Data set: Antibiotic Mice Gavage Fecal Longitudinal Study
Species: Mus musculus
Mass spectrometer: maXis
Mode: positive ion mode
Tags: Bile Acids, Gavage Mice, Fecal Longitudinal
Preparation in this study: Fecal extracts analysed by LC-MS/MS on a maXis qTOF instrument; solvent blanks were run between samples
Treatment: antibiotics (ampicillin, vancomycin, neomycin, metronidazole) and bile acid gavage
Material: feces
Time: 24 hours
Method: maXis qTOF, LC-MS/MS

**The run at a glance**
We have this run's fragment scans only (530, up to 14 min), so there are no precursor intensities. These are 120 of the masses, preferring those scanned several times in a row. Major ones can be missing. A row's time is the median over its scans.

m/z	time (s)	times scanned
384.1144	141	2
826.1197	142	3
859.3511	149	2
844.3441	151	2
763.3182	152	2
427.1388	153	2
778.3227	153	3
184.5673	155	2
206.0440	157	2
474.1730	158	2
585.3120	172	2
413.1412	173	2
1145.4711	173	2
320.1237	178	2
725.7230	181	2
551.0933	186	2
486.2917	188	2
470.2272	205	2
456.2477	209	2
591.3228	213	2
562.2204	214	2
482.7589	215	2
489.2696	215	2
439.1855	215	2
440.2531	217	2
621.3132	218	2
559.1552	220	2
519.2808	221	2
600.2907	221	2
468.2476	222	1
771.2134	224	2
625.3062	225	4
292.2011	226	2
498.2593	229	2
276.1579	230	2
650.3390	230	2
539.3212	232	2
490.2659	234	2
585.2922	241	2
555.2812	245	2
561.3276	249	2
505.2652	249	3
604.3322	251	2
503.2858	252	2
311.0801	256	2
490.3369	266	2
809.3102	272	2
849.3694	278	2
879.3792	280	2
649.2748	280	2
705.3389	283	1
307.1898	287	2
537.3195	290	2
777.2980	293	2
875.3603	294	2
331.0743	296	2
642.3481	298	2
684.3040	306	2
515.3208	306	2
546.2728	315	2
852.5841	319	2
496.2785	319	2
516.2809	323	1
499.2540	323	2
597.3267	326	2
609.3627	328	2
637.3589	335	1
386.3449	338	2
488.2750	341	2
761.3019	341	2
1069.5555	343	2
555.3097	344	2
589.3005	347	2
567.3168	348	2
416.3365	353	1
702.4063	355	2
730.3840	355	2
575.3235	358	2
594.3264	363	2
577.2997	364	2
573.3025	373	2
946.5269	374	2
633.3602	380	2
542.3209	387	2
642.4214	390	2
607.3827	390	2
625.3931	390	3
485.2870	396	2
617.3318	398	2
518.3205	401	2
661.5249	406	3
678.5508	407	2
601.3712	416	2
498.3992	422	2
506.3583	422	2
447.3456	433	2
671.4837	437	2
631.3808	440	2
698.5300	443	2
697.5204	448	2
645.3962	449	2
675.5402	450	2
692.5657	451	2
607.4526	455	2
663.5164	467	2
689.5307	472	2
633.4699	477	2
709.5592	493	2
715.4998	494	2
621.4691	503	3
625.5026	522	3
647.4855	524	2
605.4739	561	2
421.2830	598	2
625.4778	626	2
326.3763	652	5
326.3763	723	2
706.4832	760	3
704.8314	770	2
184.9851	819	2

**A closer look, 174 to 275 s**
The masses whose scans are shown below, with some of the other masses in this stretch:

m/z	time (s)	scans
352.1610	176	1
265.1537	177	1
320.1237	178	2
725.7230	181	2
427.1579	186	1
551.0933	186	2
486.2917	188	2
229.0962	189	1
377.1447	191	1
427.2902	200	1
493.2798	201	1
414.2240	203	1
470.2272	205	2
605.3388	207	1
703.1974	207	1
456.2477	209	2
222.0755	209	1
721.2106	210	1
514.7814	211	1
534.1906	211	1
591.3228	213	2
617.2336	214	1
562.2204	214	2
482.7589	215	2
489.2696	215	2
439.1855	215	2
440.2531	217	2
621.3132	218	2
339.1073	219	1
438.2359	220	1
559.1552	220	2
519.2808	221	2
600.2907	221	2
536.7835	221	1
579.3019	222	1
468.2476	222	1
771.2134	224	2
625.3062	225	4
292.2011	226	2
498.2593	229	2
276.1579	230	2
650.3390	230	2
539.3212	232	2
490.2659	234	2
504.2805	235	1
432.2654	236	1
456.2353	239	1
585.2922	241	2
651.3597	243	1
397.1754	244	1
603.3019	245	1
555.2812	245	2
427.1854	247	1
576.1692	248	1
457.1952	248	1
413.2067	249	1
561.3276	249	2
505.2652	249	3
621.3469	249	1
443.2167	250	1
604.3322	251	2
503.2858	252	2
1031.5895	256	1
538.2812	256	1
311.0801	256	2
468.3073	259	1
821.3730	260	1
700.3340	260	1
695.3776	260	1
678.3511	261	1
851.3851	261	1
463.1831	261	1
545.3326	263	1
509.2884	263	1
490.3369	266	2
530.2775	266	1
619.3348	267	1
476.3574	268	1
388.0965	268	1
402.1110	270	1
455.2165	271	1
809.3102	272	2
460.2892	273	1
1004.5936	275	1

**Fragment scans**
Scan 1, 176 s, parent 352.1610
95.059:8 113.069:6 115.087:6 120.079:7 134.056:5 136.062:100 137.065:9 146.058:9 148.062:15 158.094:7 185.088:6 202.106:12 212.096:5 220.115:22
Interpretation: Ion C15H22N5O5+, likely [M+H]+ of C15H21N5O5; structure open. Class: Purine nucleosides.
Possible structures for C15H21N5O5 [M+H]+ (probability): N-2-Hydroxycyclopentyladenosine, OCC1OC(n2cnc3c(NC4CCCC4O)ncnc32)C(O)C1O, p=12%; something else, p=88%
Assigned peaks: 95.059 = C5H7N2+; 115.087 = C5H11N2O+; 134.056 = C3H8N3O3+; 136.062 = C5H6N5+; 148.062 = C6H6N5+; 202.106 = C9H16NO4+

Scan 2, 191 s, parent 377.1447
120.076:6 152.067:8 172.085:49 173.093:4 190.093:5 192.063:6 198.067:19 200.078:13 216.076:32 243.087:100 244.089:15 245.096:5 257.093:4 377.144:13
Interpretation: Level 3: C17H20N4O6 | [M+H]+ | Riboflavin or isomer | Cc1cc2nc3c(=O)[nH]c(=O)nc-3n(CC(O)C(O)C(O)CO)c2cc1C. Belongs to Pteridines and derivatives.
Assigned peaks: 200.078 = C8H12N2O4+•; 216.076 = C11H10N3O2+; 377.144 = C17H21N4O6+ precursor

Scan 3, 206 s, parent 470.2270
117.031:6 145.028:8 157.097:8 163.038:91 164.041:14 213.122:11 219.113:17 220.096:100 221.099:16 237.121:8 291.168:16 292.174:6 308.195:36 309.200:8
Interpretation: Tentative: Di-caffeoyl-spermidine (C25H31N3O6, [M+H]+), O=C(C=Cc1ccc(O)c(O)c1)NCCCCNCCCNC(=O)C=Cc1ccc(O)c(O)c1, or a close isomer.
Assigned peaks: 163.038 = C9H7O3+; 220.096 = C12H14NO3+; 308.195 = C16H26N3O3+

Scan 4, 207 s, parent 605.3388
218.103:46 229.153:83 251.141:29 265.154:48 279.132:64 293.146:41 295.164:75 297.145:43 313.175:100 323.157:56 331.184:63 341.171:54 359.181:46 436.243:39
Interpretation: Ion C27H49N4O11+, likely [M+H]+ of C27H48N4O11; structure open. Class: Carboxylic acids and derivatives.
Assigned peaks: 218.103 = C9H16NO5+; 229.153 = C11H21N2O3+; 265.154 = C14H21N2O3+; 279.132 = C14H19N2O4+; 295.164 = C15H23N2O4+; 297.145 = C14H21N2O5+; 313.175 = C15H25N2O5+; 331.184 = C15H27N2O6+; 341.171 = C16H25N2O6+; 359.181 = C16H27N2O7+

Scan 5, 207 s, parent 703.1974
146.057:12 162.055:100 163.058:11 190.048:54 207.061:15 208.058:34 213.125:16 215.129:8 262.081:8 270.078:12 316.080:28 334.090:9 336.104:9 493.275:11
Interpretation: Formula only (level 4): C30H34ClF3N4O10, [M+H]+.
Assigned peaks: 162.055 = C9H8NO2+; 208.058 = C8H9F3NO2+; 213.125 = C7H18FN2O4+

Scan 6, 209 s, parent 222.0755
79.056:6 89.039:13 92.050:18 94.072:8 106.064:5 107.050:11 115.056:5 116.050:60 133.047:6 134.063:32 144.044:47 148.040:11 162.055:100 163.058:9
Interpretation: Ion C11H12NO4+, likely [M+H]+ of C11H11NO4; structure open. Class: Indoles and derivatives.
Possible structures for C11H11NO4 [M+H]+ (probability): 3,5-dihydroxy-3-(2-oxopropyl)-1H-indol-2-one, CC(=O)CC1(O)C(=O)Nc2ccc(O)cc21, p=22%; Methyl 5-hydroxyoxindole-3-acetate, COC(=O)CC1C(=O)Nc2ccc(O)cc21, p=16%; (7-hydroxy-2-oxo-3,4-dihydro-1H-quinolin-3-yl) acetate, CC(=O)OC1Cc2ccc(O)cc2NC1=O, p=3%; something else, p=59%
Assigned peaks: 89.039 = C7H5+; 92.050 = C6H6N+; 116.050 = C8H6N+; 144.044 = C9H6NO+ (C2H6O3 lost); 148.040 = C8H6NO2+ (C3H6O2 lost); 162.055 = C9H8NO2+ (C2H4O2 lost)

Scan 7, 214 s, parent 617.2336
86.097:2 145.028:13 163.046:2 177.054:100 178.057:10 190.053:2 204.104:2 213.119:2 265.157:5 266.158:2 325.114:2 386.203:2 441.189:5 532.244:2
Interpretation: Ion C30H37N2O12+, likely [M+H]+ of C30H36N2O12; structure open.
Possible structures for C30H36N2O12 [M+H]+ (probability): COc1cc(C=CC(=O)NCCCCNC(=O)C=Cc2ccc(OC3OC(C(=O)O)C(O)C(O)C3O)c(OC)c2)ccc1O (in silico), p=20%; something else, p=80%
Assigned peaks: 145.028 = C9H5O2+; 177.054 = C10H9O3+; 265.157 = C19H21O+

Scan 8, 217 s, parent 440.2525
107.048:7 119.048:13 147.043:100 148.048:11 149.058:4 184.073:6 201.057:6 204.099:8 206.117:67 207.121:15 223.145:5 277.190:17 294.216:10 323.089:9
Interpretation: Ion C25H34N3O4+, likely [M+H]+ of C25H33N3O4; structure open. Class: Cinnamic acids and derivatives.
Possible structures for C25H33N3O4 [M+H]+ (probability): NCCCCN(CCCNC(=O)CCc1ccc(O)cc1)C(=O)C=Cc1ccc(O)cc1 (in silico), p=13%; O=C(C=Cc1ccc(O)cc1)NCCCCNCCCNC(=O)CCc1ccc(O)cc1 (in silico), p=9%; something else, p=78%
Assigned peaks: 107.048 = C7H7O+; 119.048 = C8H7O+; 147.043 = C9H7O2+; 206.117 = C12H16NO2+; 223.145 = C12H19N2O2+; 277.190 = C16H25N2O2+; 294.216 = C16H28N3O2+

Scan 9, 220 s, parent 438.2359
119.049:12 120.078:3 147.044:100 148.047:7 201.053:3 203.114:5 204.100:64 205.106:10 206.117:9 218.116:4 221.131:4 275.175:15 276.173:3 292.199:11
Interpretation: [M+H]+ of C25H31N3O4. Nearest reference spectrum Dicoumaroyl Spermidine, O=C(C=Cc1ccc(O)cc1)NCCCCNCCCNC(=O)C=Cc1ccc(O)cc1; the fit is partial, so an isomer is as likely.
Assigned peaks: 119.049 = C8H7O+; 147.044 = C9H7O2+; 204.100 = C12H14NO2+; 275.175 = C16H23N2O2+; 276.173 = C20H22N+

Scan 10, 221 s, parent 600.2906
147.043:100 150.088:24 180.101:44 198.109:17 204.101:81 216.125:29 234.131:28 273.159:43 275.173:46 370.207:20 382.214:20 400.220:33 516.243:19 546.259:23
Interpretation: Ion C31H42N3O9+, likely [M+H]+ of C31H41N3O9; structure open.
Possible structures for C31H41N3O9 [M+H]+ (probability): O=C(C=Cc1ccc(O)cc1)NCCCN(CCCCNCC(=O)C(O)C(O)C(O)CO)C(=O)C=Cc1ccc(O)cc1 (in silico), p=14%; something else, p=86%
Assigned peaks: 147.043 = C9H7O2+; 180.101 = C10H14NO2+; 198.109 = C5H16N3O5+; 204.101 = C12H14NO2+; 216.125 = C13H16N2O+•; 273.159 = C16H21N2O2+; 275.173 = C16H23N2O2+; 370.207 = C15H32NO9+; 382.214 = C24H30O4+•; 516.243 = C27H36N2O8+•; 546.259 = C31H36N3O6+ (3 H2O lost)

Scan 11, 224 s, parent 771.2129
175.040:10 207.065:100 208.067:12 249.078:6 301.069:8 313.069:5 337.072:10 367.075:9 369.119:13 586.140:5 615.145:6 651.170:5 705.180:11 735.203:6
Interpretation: The ion is C37H39O18+.
Assigned peaks: 207.065 = C11H11O4+; 301.069 = C16H13O6+; 313.069 = C17H13O6+; 337.072 = C19H13O6+; 369.119 = C17H21O9+; 651.170 = C33H31O14+; 705.180 = C36H33O15+

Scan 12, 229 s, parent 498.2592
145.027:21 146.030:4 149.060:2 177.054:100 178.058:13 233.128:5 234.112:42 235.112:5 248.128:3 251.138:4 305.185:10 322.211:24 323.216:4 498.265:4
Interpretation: Level 2: Di-feruloyl-spermidine | C27H35N3O6 | [M+H]+ | COc1cc(C=CC(=O)NCCCCNCCCNC(=O)C=Cc2ccc(O)c(OC)c2)ccc1O.
Assigned peaks: 177.054 = C10H9O3+ feruloyl acylium; 234.112 = C13H16NO3+; 235.112 = C17H15O+; 305.185 = C17H25N2O3+; 322.211 = C17H28N3O3+; 498.265 = C27H36N3O6+ precursor

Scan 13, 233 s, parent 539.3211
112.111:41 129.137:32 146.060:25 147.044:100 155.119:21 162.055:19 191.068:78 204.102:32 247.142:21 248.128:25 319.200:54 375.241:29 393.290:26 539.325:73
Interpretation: Ion C30H43N4O5+, likely [M+H]+ of C30H42N4O5; structure open.
Possible structures for C30H42N4O5 [M+H]+ (probability): COc1ccc(C=CC(=O)N2CCCCNCCCNC(c3ccc(O)cc3)CC(=O)NCCC2)cc1OC (in silico), p=13%; something else, p=87%
Assigned peaks: 112.111 = C7H14N+; 129.137 = C7H17N2+; 146.060 = C9H8NO+; 147.044 = C9H7O2+; 162.055 = C9H8NO2+; 191.068 = C9H9N3O2+•; 204.102 = C12H14NO2+; 248.128 = C14H18NO3+; 319.200 = C18H27N2O3+; 375.241 = C25H31N2O+; 393.290 = C26H37N2O+; 539.325 = C30H43N4O5+ precursor

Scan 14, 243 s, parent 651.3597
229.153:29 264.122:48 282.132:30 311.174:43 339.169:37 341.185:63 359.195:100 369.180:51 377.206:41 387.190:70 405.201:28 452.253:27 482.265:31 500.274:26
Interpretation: Ion C32H51N4O10+, likely [M+H]+ of C32H50N4O10; structure open.
Possible structures for C32H50N4O10 [M+H]+ (probability): CC(C)CC(NC(=O)C(Cc1ccccc1)NCC(=O)C(O)C(O)C(O)CO)C(=O)NC(CC(C)C)C(=O)N1CCCC1C(=O)O (in silico), p=18%; something else, p=82%
Assigned peaks: 229.153 = C11H21N2O3+; 264.122 = C14H18NO4+; 282.132 = C14H20NO5+; 311.174 = C19H23N2O2+; 339.169 = C20H23N2O3+; 341.185 = C20H25N2O3+; 359.195 = C20H27N2O4+; 369.180 = C21H25N2O4+; 377.206 = C20H29N2O5+; 387.190 = C21H27N2O5+; 405.201 = C21H29N2O6+; 482.265 = C29H38O6+•; 500.274 = C27H38N3O6+

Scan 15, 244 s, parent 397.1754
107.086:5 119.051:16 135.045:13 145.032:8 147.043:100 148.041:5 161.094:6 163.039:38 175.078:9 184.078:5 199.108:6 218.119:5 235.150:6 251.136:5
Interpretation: Ion C22H25N2O5+, likely [M+H]+ of C22H24N2O5; structure open. Class: Cinnamic acids and derivatives.
Possible structures for C22H24N2O5 [M+H]+ (probability): O=C(C=Cc1ccc(O)cc1)NCCCCNC(=O)C=Cc1ccc(O)c(O)c1, p=40%; something else, p=60%
Assigned peaks: 147.043 = C9H7O2+; 163.039 = C9H7O3+; 199.108 = C9H15N2O3+

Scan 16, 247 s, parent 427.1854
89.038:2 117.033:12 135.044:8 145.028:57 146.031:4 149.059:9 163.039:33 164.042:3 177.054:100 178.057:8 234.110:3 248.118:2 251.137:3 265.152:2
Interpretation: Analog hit: Feruloylputrescine | COc1cc(C=CC(=O)NCCCCN)ccc1O | [M+H]+ | delta +162.0317 | +C9H6O3. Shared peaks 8, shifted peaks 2. So [M+H]+ of C23H26N2O6. Suggests a caffeoyl group added. The link is tentative.
Assigned peaks: 89.038 = C7H5+; 117.033 = C8H5O+; 135.044 = C8H7O2+; 145.028 = C9H5O2+; 149.059 = C9H9O2+; 177.054 = C10H9O3+; 251.137 = C13H19N2O3+; 265.152 = C14H21N2O3+

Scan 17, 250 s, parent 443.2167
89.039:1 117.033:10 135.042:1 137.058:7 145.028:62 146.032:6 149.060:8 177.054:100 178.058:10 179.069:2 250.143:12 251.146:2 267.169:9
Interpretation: The ion is C24H31N2O6+. Class: Cinnamic acids and derivatives.
Assigned peaks: 117.033 = C8H5O+; 145.028 = C9H5O2+; 149.060 = C9H9O2+; 177.054 = C10H9O3+; 250.143 = C14H20NO3+; 267.169 = C14H23N2O3+

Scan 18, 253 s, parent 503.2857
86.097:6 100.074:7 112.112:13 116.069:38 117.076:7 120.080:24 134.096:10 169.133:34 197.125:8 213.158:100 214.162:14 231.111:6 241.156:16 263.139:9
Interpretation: The ion is C26H39N4O6+.
Assigned peaks: 86.097 = C5H12N+; 112.112 = C7H14N+; 116.069 = C5H10NO2+; 120.080 = C8H10N+; 134.096 = C9H12N+; 169.133 = C9H17N2O+; 197.125 = C5H17N4O4+; 213.158 = C11H21N2O2+; 241.156 = C15H19N3+•; 263.139 = C14H19N2O3+

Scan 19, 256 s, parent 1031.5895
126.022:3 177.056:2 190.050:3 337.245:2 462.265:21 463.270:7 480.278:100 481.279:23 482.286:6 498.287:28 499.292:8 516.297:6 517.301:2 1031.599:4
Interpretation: The ion is C52H91N2O14S2+. Class: Steroids and steroid derivatives.

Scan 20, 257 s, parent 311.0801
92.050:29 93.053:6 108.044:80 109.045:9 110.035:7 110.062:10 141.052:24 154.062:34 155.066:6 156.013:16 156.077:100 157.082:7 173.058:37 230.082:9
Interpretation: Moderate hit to Sulfadimethoxine, COc1cc(NS(=O)(=O)c2ccc(N)cc2)nc(OC)n1; C12H14N4O4S as [M+H]+. The formula is firmer than the structure. Ambiguous: Sulfadoxine (COc1ncnc(NS(=O)(=O)c2ccc(N)cc2)c1OC) fits too.
Assigned peaks: 92.050 = C6H6N+; 108.044 = C6H6NO+; 156.077 = C6H10N3O2+; 173.058 = C9H7N3O+•

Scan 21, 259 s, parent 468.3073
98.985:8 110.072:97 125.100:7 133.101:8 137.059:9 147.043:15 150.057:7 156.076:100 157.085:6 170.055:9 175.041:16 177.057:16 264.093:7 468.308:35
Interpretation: Best ion formula, uncertain: C24H42N3O6+. This scan alone may not settle the call.
Assigned peaks: 133.101 = C10H13+; 137.059 = C8H9O2+; 147.043 = C9H7O2+; 156.076 = C6H10N3O2+; 157.085 = C8H13O3+; 170.055 = C6H8N3O3+; 177.057 = C13H7N+•; 468.308 = C24H42N3O6+ precursor

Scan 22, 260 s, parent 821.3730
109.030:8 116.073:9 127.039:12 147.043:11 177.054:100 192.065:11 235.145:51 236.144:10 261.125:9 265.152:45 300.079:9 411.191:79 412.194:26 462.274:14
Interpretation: Best ion formula, uncertain: C46H53N4O10+.
Assigned peaks: 127.039 = C6H7O3+; 177.054 = C10H9O3+; 192.065 = C10H10NO3+; 235.145 = C13H19N2O2+; 236.144 = C17H18N+; 265.152 = C14H21N2O3+; 411.191 = C23H27N2O5+; 462.274 = C28H36N3O3+

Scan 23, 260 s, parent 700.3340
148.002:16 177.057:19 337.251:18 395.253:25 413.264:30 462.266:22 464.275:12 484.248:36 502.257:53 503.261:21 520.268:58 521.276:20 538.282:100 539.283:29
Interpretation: Tentatively CC(CCC(=O)NCCS(=O)(=O)O)C1CCC2C3C(O)CC4CC(OC5OC(CO)C(O)C(O)C5O)CCC4(C)C3CC(O)C12C or a related isomer (C32H55NO12S, [M+Na]+).
Assigned peaks: 395.253 = C24H36NaO3+; 413.264 = C24H38NaO4+; 520.268 = C26H43NNaO6S+

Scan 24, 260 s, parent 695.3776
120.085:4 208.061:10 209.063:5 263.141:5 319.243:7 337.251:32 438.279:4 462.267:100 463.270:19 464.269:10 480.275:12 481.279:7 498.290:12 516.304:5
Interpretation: Appears at about the same time as scan 23, and together they fit one molecule, C32H55NO12S, as [M+Na]+ there and [M+NH4]+ here. Tentatively CC(CCC(=O)NCCS(=O)(=O)O)C1CCC2C3C(O)CC4CC(OC5OC(CO)C(O)C(O)C5O)CCC4(C)C3CC(O)C12C or a related isomer (C32H55NO12S, [M+NH4]+).
Possible structures for C32H55NO12S [M+NH4]+ (probability): CC(CCC(=O)NCCS(=O)(=O)O)C1CCC2C3C(O)CC4CC(OC5OC(CO)C(O)C(O)C5O)CCC4(C)C3CC(O)C12C, p=40%; CC(CCC(=O)NCCS(=O)(=O)O)C1CCC2C3C(OC4OC(CO)C(O)C(O)C4O)CC4CC(O)CCC4(C)C3CC(O)C12C (in silico), p=3%; something else, p=57%
Assigned peaks: 208.061 = C10H10NO4+; 209.063 = C11H13O2S+; 263.141 = C11H23N2O3S+; 462.267 = C22H40NO9+

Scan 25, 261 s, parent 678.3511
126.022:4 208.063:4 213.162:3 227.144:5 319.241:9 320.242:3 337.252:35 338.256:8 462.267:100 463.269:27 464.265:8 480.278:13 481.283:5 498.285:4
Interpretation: Elutes with scan 23, and the two masses fit one molecule, C32H55NO12S, as [M+Na]+ there and [M+H]+ here. So this ion is probably C32H56NO12S+.
Possible structures for C32H55NO12S [M+H]+ (probability): CC(CCC(=O)NCCS(=O)(=O)O)C1CCC2C3C(O)CC4CC(OC5OC(CO)C(O)C(O)C5O)CCC4(C)C3CC(O)C12C, p=43%; something else, p=57%
Assigned peaks: 126.022 = C2H8NO3S+; 227.144 = C16H19O+; 319.241 = C24H31+; 337.252 = C24H33O+; 462.267 = C22H40NO9+

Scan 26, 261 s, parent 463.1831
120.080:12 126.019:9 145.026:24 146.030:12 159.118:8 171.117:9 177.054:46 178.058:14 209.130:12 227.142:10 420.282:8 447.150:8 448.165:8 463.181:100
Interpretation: Tentatively Diferuloyl putrescine, COc1cc(C=CC(=O)NCCCCNC(=O)C=Cc2ccc(O)c(OC)c2)ccc1O (C24H28N2O6, [M+Na]+). Another ion of the same compound would help confirm this.
Assigned peaks: 120.080 = C8H10N+; 126.019 = C5H4NO3+; 145.026 = C7H6NaO2+; 171.117 = C13H15+; 177.054 = C10H9O3+; 227.142 = C16H19O+; 447.150 = C23H24N2NaO6+ (CH4 lost); 463.181 = C24H28N2NaO6+ precursor

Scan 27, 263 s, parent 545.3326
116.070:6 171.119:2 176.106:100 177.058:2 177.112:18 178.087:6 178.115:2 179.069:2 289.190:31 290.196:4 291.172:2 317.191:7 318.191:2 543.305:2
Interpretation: Ion C29H45N4O6+, likely [M+H]+ of C29H44N4O6; structure open.
Assigned peaks: 116.070 = C5H10NO2+; 176.106 = C11H14NO+; 178.087 = C10H12NO2+; 289.190 = C17H25N2O2+

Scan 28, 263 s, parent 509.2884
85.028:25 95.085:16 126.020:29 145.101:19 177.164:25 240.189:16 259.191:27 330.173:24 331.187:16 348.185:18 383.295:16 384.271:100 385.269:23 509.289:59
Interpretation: Ion C23H45N2O8S+, likely [M+H]+ of C23H44N2O8S; structure open. Class: Fatty Acyls. This scan alone may not settle the call.
Possible structures for C23H44N2O8S [M+H]+ (probability): C[N+](C)(C)CC(CC(=O)[O-])OC(=O)CCCCCCCCCCCCC(=O)NCCS(=O)(=O)O (in silico), p=20%; something else, p=80%
Assigned peaks: 85.028 = C4H5O2+; 95.085 = C7H11+; 145.101 = C11H13+; 177.164 = C13H21+; 259.191 = C14H27O4+; 330.173 = C16H28NO4S+; 331.187 = C15H27N2O6+; 348.185 = C16H30NO5S+; 385.269 = C20H37N2O5+

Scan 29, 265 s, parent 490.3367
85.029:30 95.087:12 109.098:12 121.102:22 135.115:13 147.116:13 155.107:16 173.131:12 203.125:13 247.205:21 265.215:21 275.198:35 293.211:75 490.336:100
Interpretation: Small ions: 155.107 C9H15O2+, 147.116 C11H15+, 85.029 C4H5O2+. Formula: undetermined. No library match.

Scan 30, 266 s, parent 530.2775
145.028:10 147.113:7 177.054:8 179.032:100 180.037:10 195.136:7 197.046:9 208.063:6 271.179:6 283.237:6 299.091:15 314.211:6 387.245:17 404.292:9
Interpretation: Best ion formula, uncertain: C26H44NO8S+. This scan alone may not settle the call.
Assigned peaks: 145.028 = C9H5O2+; 177.054 = C10H9O3+; 179.032 = C9H7O4+; 208.063 = C7H14NO4S+; 314.211 = C20H28NO2+

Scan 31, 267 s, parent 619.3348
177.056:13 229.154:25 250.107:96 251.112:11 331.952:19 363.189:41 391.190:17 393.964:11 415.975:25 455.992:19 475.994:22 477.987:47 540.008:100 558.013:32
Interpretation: Formula: undetermined. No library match.

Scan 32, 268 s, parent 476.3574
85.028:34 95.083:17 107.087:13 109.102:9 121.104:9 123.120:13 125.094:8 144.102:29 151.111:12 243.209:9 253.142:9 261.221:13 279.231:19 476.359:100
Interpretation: Best ion formula, uncertain: C25H50NO7+. This scan alone may not settle the call.

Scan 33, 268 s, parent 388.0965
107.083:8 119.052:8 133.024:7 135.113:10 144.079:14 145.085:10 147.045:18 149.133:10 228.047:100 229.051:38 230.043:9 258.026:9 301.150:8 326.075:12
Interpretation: Small ions: 149.133 C11H17+. Formula: undetermined. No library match.

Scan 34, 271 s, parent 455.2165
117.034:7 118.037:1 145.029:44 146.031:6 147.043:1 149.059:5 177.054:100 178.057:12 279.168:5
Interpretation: Ion C25H31N2O6+, likely [M+H]+ of C25H30N2O6; structure open. Class: Cinnamic acids and derivatives.
Possible structures for C25H30N2O6 [M+H]+ (probability): COc1cc(C=CC(=O)NCCCCCNC(=O)C=Cc2ccc(O)c(OC)c2)ccc1O (in silico), p=21%; something else, p=79%
Assigned peaks: 145.029 = C9H5O2+; 149.059 = C9H9O2+; 177.054 = C10H9O3+; 279.168 = C15H23N2O3+

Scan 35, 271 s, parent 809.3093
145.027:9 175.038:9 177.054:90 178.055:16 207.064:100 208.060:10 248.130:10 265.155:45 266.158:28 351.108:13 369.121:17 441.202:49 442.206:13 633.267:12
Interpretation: Best ion formula, uncertain: C41H49N2O15+.
Assigned peaks: 145.027 = C9H5O2+; 175.038 = C10H7O3+; 177.054 = C10H9O3+; 207.064 = C11H11O4+; 208.060 = C10H10NO4+; 248.130 = C17H16N2+•; 265.155 = C14H21N2O3+; 266.158 = C11H24NO6+; 351.108 = C17H19O8+; 369.121 = C23H17N2O3+

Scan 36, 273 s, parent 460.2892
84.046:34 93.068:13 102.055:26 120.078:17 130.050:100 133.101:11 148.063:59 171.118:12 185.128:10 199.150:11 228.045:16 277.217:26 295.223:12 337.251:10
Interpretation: The ion is C23H42NO8+. This scan alone may not settle the call.
Assigned peaks: 102.055 = C4H8NO2+; 130.050 = C5H8NO3+; 133.101 = C10H13+; 171.118 = C13H15+; 277.217 = C18H29O2+

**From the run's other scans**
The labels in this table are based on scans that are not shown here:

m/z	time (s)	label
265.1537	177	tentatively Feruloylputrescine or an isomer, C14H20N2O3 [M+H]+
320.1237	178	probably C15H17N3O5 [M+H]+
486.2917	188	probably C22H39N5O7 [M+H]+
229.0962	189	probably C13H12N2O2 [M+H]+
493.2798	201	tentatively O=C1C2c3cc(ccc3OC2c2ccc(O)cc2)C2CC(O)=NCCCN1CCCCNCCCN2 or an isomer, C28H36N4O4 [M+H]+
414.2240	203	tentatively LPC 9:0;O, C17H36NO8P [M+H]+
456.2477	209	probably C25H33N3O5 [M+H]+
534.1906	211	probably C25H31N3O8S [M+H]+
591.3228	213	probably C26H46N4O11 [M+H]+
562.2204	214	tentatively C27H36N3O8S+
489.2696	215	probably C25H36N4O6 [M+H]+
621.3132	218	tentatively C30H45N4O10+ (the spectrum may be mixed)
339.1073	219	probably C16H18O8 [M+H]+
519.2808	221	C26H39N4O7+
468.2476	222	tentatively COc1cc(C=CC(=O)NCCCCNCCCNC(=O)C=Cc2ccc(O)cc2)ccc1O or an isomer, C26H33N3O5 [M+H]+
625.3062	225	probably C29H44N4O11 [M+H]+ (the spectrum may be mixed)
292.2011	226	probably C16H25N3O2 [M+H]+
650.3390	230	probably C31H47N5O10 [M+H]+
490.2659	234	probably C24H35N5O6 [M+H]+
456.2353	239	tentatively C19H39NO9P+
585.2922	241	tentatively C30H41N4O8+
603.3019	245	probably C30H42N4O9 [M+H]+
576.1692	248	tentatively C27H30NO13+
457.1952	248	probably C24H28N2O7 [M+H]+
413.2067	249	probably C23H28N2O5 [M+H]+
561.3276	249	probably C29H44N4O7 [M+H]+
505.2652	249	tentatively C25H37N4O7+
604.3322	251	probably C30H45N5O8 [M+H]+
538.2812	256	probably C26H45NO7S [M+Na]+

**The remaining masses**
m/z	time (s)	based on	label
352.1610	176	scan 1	probably C15H21N5O5 [M+H]+
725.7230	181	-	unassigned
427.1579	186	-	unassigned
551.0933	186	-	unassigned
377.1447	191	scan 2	tentatively Riboflavin or an isomer, C17H20N4O6 [M+H]+
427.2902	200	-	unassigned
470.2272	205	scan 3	tentatively Di-caffeoyl-spermidine or an isomer, C25H31N3O6 [M+H]+
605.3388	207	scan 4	probably C27H48N4O11 [M+H]+
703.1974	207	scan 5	probably C30H34ClF3N4O10 [M+H]+
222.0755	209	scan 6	probably C11H11NO4 [M+H]+
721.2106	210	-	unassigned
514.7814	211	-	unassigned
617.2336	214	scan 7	probably C30H36N2O12 [M+H]+
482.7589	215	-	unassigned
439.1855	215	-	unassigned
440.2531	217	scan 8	probably C25H33N3O4 [M+H]+
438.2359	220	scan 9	tentatively Dicoumaroyl Spermidine or an isomer, C25H31N3O4 [M+H]+
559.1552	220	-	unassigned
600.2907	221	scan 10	probably C31H41N3O9 [M+H]+
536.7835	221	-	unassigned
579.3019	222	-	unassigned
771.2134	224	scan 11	C37H39O18+
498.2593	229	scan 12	putatively Di-feruloyl-spermidine, C27H35N3O6 [M+H]+
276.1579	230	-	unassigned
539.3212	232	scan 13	probably C30H42N4O5 [M+H]+
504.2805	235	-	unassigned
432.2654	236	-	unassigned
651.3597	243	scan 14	probably C32H50N4O10 [M+H]+
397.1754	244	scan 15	probably C22H24N2O5 [M+H]+
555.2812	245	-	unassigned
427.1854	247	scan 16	probably C23H26N2O6 [M+H]+
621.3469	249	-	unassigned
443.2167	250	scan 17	C24H31N2O6+
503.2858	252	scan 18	C26H39N4O6+
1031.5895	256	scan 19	C52H91N2O14S2+
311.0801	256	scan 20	tentatively Sulfadimethoxine or an isomer, C12H14N4O4S [M+H]+, often an added standard
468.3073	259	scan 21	tentatively C24H42N3O6+
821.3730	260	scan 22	tentatively C46H53N4O10+
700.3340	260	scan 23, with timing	probably [M+Na]+ of the molecule that gives 695.3776 (C32H55NO12S)
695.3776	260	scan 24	tentatively CC(CCC(=O)NCCS(=O)(=O)O)C1CCC2C3C(O)CC4CC(OC5OC(CO)C(O)C(O)C5O)CCC4(C)C3CC(O)C12C or an isomer, C32H55NO12S [M+NH4]+
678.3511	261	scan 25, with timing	probably [M+H]+ of the molecule that gives 695.3776 (C32H55NO12S)
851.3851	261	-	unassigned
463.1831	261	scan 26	tentatively Diferuloyl putrescine, C24H28N2O6 [M+Na]+
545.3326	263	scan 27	probably C29H44N4O6 [M+H]+
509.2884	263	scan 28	probably C23H44N2O8S [M+H]+
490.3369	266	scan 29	unassigned
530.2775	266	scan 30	tentatively C26H44NO8S+
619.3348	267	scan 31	unassigned
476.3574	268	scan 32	tentatively C25H50NO7+
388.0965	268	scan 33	unassigned
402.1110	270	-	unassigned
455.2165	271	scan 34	probably C25H30N2O6 [M+H]+
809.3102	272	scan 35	tentatively C41H49N2O15+
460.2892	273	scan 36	probably C23H42NO8+
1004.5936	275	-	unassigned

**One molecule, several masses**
- At 260 s, 3 masses probably come from one molecule, tentatively CC(CCC(=O)NCCS(=O)(=O)O)C1CCC2C3C(O)CC4CC(OC5OC(CO)C(O)C(O)C5O)CCC4(C)C3CC(O)C12C or an isomer (C32H55NO12S): 695.3776 [M+NH4]+, 678.3511 [M+H]+ and 700.3340 [M+Na]+.